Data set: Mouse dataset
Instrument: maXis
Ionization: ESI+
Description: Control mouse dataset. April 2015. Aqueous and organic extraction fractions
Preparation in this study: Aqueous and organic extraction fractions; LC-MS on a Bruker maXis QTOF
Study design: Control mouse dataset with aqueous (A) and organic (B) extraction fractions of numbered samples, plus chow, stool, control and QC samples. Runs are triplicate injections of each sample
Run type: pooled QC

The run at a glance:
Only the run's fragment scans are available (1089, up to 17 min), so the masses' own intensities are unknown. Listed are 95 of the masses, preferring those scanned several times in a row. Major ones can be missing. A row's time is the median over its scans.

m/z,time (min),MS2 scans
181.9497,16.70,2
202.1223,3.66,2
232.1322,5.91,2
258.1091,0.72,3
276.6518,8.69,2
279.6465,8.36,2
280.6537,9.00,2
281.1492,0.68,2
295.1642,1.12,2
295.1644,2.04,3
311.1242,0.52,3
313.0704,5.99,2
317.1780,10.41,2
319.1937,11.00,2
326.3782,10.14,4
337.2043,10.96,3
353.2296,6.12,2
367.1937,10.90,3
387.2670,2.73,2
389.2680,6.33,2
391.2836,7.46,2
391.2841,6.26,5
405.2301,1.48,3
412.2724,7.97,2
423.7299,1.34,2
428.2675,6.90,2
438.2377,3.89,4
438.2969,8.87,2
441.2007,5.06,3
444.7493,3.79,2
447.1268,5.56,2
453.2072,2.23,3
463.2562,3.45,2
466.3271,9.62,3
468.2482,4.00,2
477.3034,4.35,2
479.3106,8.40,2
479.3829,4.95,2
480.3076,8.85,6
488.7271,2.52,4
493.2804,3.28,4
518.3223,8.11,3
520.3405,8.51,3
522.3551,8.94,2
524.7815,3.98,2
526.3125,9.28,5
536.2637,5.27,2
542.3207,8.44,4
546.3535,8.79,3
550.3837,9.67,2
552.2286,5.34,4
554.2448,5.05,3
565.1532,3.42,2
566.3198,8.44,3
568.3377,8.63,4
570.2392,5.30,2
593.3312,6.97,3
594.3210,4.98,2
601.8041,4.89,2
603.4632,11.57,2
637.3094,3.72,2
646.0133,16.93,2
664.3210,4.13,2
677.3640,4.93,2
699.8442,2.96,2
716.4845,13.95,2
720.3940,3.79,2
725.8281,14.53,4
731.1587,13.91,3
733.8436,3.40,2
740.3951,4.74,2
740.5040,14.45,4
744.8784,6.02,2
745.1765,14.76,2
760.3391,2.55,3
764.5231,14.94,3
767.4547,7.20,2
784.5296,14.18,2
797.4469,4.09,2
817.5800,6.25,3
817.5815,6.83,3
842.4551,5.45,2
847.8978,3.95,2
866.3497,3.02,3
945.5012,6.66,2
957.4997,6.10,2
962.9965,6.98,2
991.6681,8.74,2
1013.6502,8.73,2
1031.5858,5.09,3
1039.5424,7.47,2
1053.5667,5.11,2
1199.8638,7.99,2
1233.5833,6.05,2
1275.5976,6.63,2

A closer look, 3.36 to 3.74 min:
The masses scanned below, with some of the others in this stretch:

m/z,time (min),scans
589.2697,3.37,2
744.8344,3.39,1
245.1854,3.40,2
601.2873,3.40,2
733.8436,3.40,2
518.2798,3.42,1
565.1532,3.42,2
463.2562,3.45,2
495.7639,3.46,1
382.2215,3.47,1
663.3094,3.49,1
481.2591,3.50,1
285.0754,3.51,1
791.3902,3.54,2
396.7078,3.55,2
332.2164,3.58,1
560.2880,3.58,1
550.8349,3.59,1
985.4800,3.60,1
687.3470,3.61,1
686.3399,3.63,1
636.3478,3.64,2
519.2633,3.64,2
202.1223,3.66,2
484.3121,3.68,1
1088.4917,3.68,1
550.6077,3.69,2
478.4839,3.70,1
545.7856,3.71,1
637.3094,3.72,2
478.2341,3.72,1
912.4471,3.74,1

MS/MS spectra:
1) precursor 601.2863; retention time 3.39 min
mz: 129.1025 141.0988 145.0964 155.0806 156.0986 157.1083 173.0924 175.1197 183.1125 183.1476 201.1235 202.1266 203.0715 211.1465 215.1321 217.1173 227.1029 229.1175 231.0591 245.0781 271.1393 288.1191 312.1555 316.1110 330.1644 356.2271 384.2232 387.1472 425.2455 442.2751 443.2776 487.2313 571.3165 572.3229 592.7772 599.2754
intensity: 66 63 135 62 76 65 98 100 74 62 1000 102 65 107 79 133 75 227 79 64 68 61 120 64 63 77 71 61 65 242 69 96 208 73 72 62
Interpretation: By mass alone: 145.0964 C6H13N2O2+. No confident formula. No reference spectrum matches.

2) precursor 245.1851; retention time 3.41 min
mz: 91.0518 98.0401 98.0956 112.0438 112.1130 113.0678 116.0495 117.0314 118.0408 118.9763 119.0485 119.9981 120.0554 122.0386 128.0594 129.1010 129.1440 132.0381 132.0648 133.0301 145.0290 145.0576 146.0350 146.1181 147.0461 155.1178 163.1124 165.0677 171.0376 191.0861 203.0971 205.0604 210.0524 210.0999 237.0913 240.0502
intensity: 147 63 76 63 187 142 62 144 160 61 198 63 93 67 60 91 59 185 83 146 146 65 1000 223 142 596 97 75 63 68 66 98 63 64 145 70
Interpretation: Tentative composition C12H25N2O3+. A better scan would help confirm this. Some main peaks are unassigned, so the spectrum may be mixed.

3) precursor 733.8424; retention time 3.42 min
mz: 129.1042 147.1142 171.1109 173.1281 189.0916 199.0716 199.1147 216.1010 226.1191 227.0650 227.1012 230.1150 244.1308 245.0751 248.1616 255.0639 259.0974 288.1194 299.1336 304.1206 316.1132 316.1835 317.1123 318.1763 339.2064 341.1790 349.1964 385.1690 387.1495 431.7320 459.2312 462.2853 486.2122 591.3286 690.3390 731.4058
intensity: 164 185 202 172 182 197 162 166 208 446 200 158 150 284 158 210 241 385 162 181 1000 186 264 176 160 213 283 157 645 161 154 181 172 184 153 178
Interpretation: No confident formula. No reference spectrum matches.

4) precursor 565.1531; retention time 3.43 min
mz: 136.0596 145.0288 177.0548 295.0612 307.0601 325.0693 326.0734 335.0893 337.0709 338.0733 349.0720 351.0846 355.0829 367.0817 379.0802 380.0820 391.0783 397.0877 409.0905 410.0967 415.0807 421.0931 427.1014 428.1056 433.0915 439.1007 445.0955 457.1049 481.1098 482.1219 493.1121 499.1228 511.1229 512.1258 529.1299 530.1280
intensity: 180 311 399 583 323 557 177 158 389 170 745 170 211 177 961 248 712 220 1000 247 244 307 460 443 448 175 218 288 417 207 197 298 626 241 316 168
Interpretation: Precursor loses 2 H2O to 529.1299, 3 H2O to 511.1229. No confident formula. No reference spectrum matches.

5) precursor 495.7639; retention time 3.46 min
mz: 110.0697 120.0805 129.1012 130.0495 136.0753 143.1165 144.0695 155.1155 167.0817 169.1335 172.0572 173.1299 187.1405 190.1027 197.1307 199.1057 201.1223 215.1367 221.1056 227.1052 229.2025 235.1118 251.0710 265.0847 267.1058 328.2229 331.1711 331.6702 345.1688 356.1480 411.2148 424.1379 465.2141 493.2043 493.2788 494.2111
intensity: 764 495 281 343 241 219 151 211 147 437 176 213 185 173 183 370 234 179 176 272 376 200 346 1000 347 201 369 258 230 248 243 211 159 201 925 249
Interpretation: By mass alone: 169.1335 C9H17N2O+, 130.0495 C5H8NO3+, 120.0805 C8H10N+. No confident formula. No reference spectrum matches.

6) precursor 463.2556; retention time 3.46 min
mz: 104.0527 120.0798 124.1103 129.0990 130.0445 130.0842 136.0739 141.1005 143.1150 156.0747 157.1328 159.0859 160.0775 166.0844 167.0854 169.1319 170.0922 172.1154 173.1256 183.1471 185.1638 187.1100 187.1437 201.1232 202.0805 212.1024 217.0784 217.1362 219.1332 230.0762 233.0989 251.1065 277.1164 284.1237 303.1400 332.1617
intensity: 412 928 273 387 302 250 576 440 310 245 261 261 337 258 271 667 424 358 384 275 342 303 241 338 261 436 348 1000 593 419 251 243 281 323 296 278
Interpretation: By mass alone: 120.0798 C8H10N+. No confident formula. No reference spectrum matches.

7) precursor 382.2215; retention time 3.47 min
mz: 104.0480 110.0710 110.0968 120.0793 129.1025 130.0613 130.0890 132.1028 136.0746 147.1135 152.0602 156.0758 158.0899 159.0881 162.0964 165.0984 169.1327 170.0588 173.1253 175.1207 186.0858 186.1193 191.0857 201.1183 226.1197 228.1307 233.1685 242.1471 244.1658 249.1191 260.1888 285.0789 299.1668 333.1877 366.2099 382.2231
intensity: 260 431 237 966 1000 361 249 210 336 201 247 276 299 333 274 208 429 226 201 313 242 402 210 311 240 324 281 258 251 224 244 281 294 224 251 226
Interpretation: By mass alone: 110.0968 C7H12N+. No confident formula. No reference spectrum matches.

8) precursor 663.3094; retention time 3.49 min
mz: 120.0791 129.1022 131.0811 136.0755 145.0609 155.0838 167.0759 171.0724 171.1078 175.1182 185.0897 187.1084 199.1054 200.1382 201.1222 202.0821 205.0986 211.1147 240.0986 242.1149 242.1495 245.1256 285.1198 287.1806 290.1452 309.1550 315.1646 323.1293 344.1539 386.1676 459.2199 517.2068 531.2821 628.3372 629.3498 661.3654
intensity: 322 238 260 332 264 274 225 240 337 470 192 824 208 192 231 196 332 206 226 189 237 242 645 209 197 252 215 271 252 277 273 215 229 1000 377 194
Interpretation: By mass alone: 136.0755 C8H10NO+. No confident formula. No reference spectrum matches.

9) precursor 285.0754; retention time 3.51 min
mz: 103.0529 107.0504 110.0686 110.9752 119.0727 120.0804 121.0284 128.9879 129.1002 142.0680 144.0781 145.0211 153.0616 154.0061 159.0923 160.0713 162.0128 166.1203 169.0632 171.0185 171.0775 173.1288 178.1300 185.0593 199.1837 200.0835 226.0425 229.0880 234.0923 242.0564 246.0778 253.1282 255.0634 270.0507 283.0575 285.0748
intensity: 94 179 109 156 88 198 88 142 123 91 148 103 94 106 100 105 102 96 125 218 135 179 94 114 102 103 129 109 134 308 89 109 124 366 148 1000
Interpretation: Precursor loses CH2O to 255.0634. By mass alone: 120.0804 C8H10N+. No confident formula. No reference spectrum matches.

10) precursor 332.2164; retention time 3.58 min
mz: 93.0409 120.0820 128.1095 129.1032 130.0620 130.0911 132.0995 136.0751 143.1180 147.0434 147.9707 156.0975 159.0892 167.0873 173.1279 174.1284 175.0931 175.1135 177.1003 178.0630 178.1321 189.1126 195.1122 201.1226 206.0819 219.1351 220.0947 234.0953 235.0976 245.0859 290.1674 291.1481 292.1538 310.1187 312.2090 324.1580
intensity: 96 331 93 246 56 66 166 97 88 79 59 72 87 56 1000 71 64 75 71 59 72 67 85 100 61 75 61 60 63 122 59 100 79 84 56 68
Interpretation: Composition C15H30N3O5+; not identified further. A better scan would help confirm this.
Annotated peaks:
- m/z 136.0751 C8H10NO+
- m/z 143.1180 C7H15N2O+
- m/z 147.0434 C9H7O2+
- m/z 173.1279 C8H17N2O2+
- m/z 177.1003 C10H13N2O+
- m/z 178.1321 C10H16N3+
- m/z 201.1226 C9H17N2O3+
Candidates for C15H29N3O5 [M+H]+, with the chance of each:
- Thr-Val-Leu, CC(C)CC(NC(=O)C(NC(=O)C(N)C(C)O)C(C)C)C(=O)O: 13%
- Ser-Ile-Ile, CCC(C)C(NC(=O)C(NC(=O)C(N)CO)C(C)CC)C(=O)O: 10%
- Ser-Leu-Ile, CCC(C)C(NC(=O)C(CC(C)C)NC(=O)C(N)CO)C(=O)O: 9%
- Ser-Leu-Leu, CC(C)CC(NC(=O)C(CC(C)C)NC(=O)C(N)CO)C(=O)O: 8%
- Ser-Ile-Leu, CCC(C)C(NC(=O)C(N)CO)C(=O)NC(CC(C)C)C(=O)O: 8%
- other: 52%

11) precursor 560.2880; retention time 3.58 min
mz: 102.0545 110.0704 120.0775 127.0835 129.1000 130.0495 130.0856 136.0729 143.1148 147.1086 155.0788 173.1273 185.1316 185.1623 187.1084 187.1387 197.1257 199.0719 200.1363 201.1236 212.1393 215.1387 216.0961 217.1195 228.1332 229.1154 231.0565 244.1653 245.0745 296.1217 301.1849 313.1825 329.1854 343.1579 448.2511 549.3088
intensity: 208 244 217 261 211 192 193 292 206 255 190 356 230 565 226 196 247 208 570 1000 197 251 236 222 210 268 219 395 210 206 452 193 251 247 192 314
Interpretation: By mass alone: 130.0495 C5H8NO3+, 110.0704 C5H8N3+, 102.0545 C4H8NO2+. No confident formula. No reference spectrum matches.

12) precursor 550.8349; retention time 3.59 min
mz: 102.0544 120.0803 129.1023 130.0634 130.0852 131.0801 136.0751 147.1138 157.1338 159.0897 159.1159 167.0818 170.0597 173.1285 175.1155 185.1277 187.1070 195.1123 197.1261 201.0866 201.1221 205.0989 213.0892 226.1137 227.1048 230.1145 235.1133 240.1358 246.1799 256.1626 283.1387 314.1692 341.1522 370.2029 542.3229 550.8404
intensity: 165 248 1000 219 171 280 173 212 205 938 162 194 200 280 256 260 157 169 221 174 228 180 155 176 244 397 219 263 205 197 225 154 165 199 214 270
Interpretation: By mass alone: 159.1159 C12H15+, 157.1338 C8H17N2O+, 131.0801 C5H11N2O2+, 120.0803 C8H10N+, 102.0544 C4H8NO2+. No confident formula. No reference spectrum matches.

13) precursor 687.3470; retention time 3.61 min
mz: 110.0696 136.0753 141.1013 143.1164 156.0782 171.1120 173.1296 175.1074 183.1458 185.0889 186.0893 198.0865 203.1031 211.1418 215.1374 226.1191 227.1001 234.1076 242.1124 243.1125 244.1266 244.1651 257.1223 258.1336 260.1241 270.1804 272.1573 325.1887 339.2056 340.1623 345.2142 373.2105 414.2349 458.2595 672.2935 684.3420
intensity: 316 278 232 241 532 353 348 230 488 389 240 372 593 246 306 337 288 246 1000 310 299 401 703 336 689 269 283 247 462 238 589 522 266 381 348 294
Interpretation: By mass alone: 136.0753 C8H10NO+. No confident formula. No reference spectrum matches.

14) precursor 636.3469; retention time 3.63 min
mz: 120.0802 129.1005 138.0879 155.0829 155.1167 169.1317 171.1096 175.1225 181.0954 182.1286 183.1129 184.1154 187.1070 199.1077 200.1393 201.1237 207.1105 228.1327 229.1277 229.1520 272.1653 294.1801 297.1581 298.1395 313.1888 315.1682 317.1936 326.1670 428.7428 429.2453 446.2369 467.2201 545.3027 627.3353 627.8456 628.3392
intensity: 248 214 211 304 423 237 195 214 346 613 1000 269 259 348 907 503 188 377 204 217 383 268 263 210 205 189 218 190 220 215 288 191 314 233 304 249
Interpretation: By mass alone: 120.0802 C8H10N+. No confident formula. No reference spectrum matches.

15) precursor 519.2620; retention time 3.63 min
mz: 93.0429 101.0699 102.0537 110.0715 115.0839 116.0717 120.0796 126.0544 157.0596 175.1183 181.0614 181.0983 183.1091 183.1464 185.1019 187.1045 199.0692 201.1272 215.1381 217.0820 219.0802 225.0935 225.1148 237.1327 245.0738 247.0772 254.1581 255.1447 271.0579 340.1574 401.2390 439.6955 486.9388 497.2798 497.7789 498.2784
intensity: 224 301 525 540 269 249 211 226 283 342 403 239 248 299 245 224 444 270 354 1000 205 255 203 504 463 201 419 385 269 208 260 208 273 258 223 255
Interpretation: By mass alone: 157.0596 C6H9N2O3+, 120.0796 C8H10N+, 102.0537 C4H8NO2+, 101.0699 C4H9N2O+. No confident formula. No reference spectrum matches.

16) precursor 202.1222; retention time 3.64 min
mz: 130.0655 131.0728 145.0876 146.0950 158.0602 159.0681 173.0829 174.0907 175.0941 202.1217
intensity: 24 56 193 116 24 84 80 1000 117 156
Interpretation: Likely formula C13H15NO ([M+H]+, ion C13H16NO+).
Annotated peaks:
- m/z 145.0876 C10H11N+•
- m/z 146.0950 C10H12N+
- m/z 174.0907 C11H12NO+
- m/z 202.1217 precursor
Candidates for C13H15NO [M+H]+, with the chance of each:
- 6-ethoxy-2,4-dimethylquinoline, CCOc1ccc2nc(C)cc(C)c2c1: 53%
- other: 47%

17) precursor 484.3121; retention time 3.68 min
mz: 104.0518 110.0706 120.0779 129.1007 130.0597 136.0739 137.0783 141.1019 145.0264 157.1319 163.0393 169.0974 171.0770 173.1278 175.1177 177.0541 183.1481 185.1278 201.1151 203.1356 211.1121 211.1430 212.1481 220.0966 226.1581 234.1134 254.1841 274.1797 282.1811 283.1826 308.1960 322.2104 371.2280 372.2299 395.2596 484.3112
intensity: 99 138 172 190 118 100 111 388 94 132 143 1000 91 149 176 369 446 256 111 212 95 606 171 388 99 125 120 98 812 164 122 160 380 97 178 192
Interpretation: Likely formula C23H41N5O6 ([M+H]+, ion C23H42N5O6+).
Annotated peaks:
- m/z 110.0706 C5H8N3+
- m/z 130.0597 C4H8N3O2+
- m/z 136.0739 C6H8N4+•
- m/z 141.1019 C7H13N2O+
- m/z 157.1319 C8H17N2O+
- m/z 169.0974 C8H13N2O2+
- m/z 173.1278 C8H17N2O2+
- m/z 175.1177 C6H15N4O2+
- m/z 177.0541 C10H9O3+
- m/z 183.1481 C10H19N2O+
- m/z 185.1278 C9H17N2O2+
- m/z 201.1151 C13H15NO+•
- m/z 211.1121 C15H15O+
- m/z 211.1430 C11H19N2O2+
- m/z 220.0966 C12H14NO3+
- m/z 226.1581 C16H20N+
- m/z 234.1134 C16H14N2+•
- m/z 254.1841 C13H24N3O2+
- m/z 274.1797 C17H24NO2+
- m/z 308.1960 C16H26N3O3+
- m/z 322.2104 C17H28N3O3+
- m/z 371.2280 C17H31N4O5+
- m/z 484.3112 precursor

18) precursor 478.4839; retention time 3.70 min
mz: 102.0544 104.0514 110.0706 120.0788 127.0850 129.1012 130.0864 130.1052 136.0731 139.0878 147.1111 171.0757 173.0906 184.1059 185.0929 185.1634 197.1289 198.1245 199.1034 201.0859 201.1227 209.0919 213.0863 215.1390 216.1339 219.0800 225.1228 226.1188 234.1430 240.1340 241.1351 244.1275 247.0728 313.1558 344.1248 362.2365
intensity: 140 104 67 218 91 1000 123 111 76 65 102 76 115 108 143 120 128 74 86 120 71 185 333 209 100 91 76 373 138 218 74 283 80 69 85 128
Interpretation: By mass alone: 173.0906 C7H13N2O3+, 147.1111 C6H15N2O2+, 130.0864 C6H12NO2+, 102.0544 C4H8NO2+. No confident formula. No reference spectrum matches.

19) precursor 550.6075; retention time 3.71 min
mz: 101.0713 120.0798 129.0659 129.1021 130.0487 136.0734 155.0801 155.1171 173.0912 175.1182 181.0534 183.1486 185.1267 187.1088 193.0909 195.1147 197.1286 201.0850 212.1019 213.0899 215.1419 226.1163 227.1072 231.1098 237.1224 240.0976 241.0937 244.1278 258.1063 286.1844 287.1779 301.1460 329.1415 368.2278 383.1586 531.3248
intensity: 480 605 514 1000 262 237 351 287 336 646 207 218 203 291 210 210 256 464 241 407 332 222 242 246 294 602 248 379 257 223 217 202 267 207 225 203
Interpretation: By mass alone: 130.0487 C5H8NO3+, 120.0798 C8H10N+, 101.0713 C4H9N2O+. No confident formula. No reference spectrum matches.

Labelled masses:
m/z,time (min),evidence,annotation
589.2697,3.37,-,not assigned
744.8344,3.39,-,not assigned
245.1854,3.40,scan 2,tentatively C12H25N2O3+ (the spectrum may be mixed)
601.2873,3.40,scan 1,not assigned
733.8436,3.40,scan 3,not assigned
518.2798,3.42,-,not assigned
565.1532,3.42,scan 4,not assigned
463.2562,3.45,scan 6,not assigned
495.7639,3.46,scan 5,not assigned
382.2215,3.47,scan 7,not assigned
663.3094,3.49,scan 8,not assigned
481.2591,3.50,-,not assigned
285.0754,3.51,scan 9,not assigned
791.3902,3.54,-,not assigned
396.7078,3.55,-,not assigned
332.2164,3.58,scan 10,probably C15H30N3O5+
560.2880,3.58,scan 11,not assigned
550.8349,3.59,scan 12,not assigned
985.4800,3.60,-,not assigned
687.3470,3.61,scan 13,not assigned
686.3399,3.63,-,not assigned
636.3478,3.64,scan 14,not assigned
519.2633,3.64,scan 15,not assigned
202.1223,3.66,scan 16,probably C13H15NO [M+H]+
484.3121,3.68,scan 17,probably C23H41N5O6 [M+H]+
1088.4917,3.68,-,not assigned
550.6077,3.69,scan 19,not assigned
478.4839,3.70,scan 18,not assigned
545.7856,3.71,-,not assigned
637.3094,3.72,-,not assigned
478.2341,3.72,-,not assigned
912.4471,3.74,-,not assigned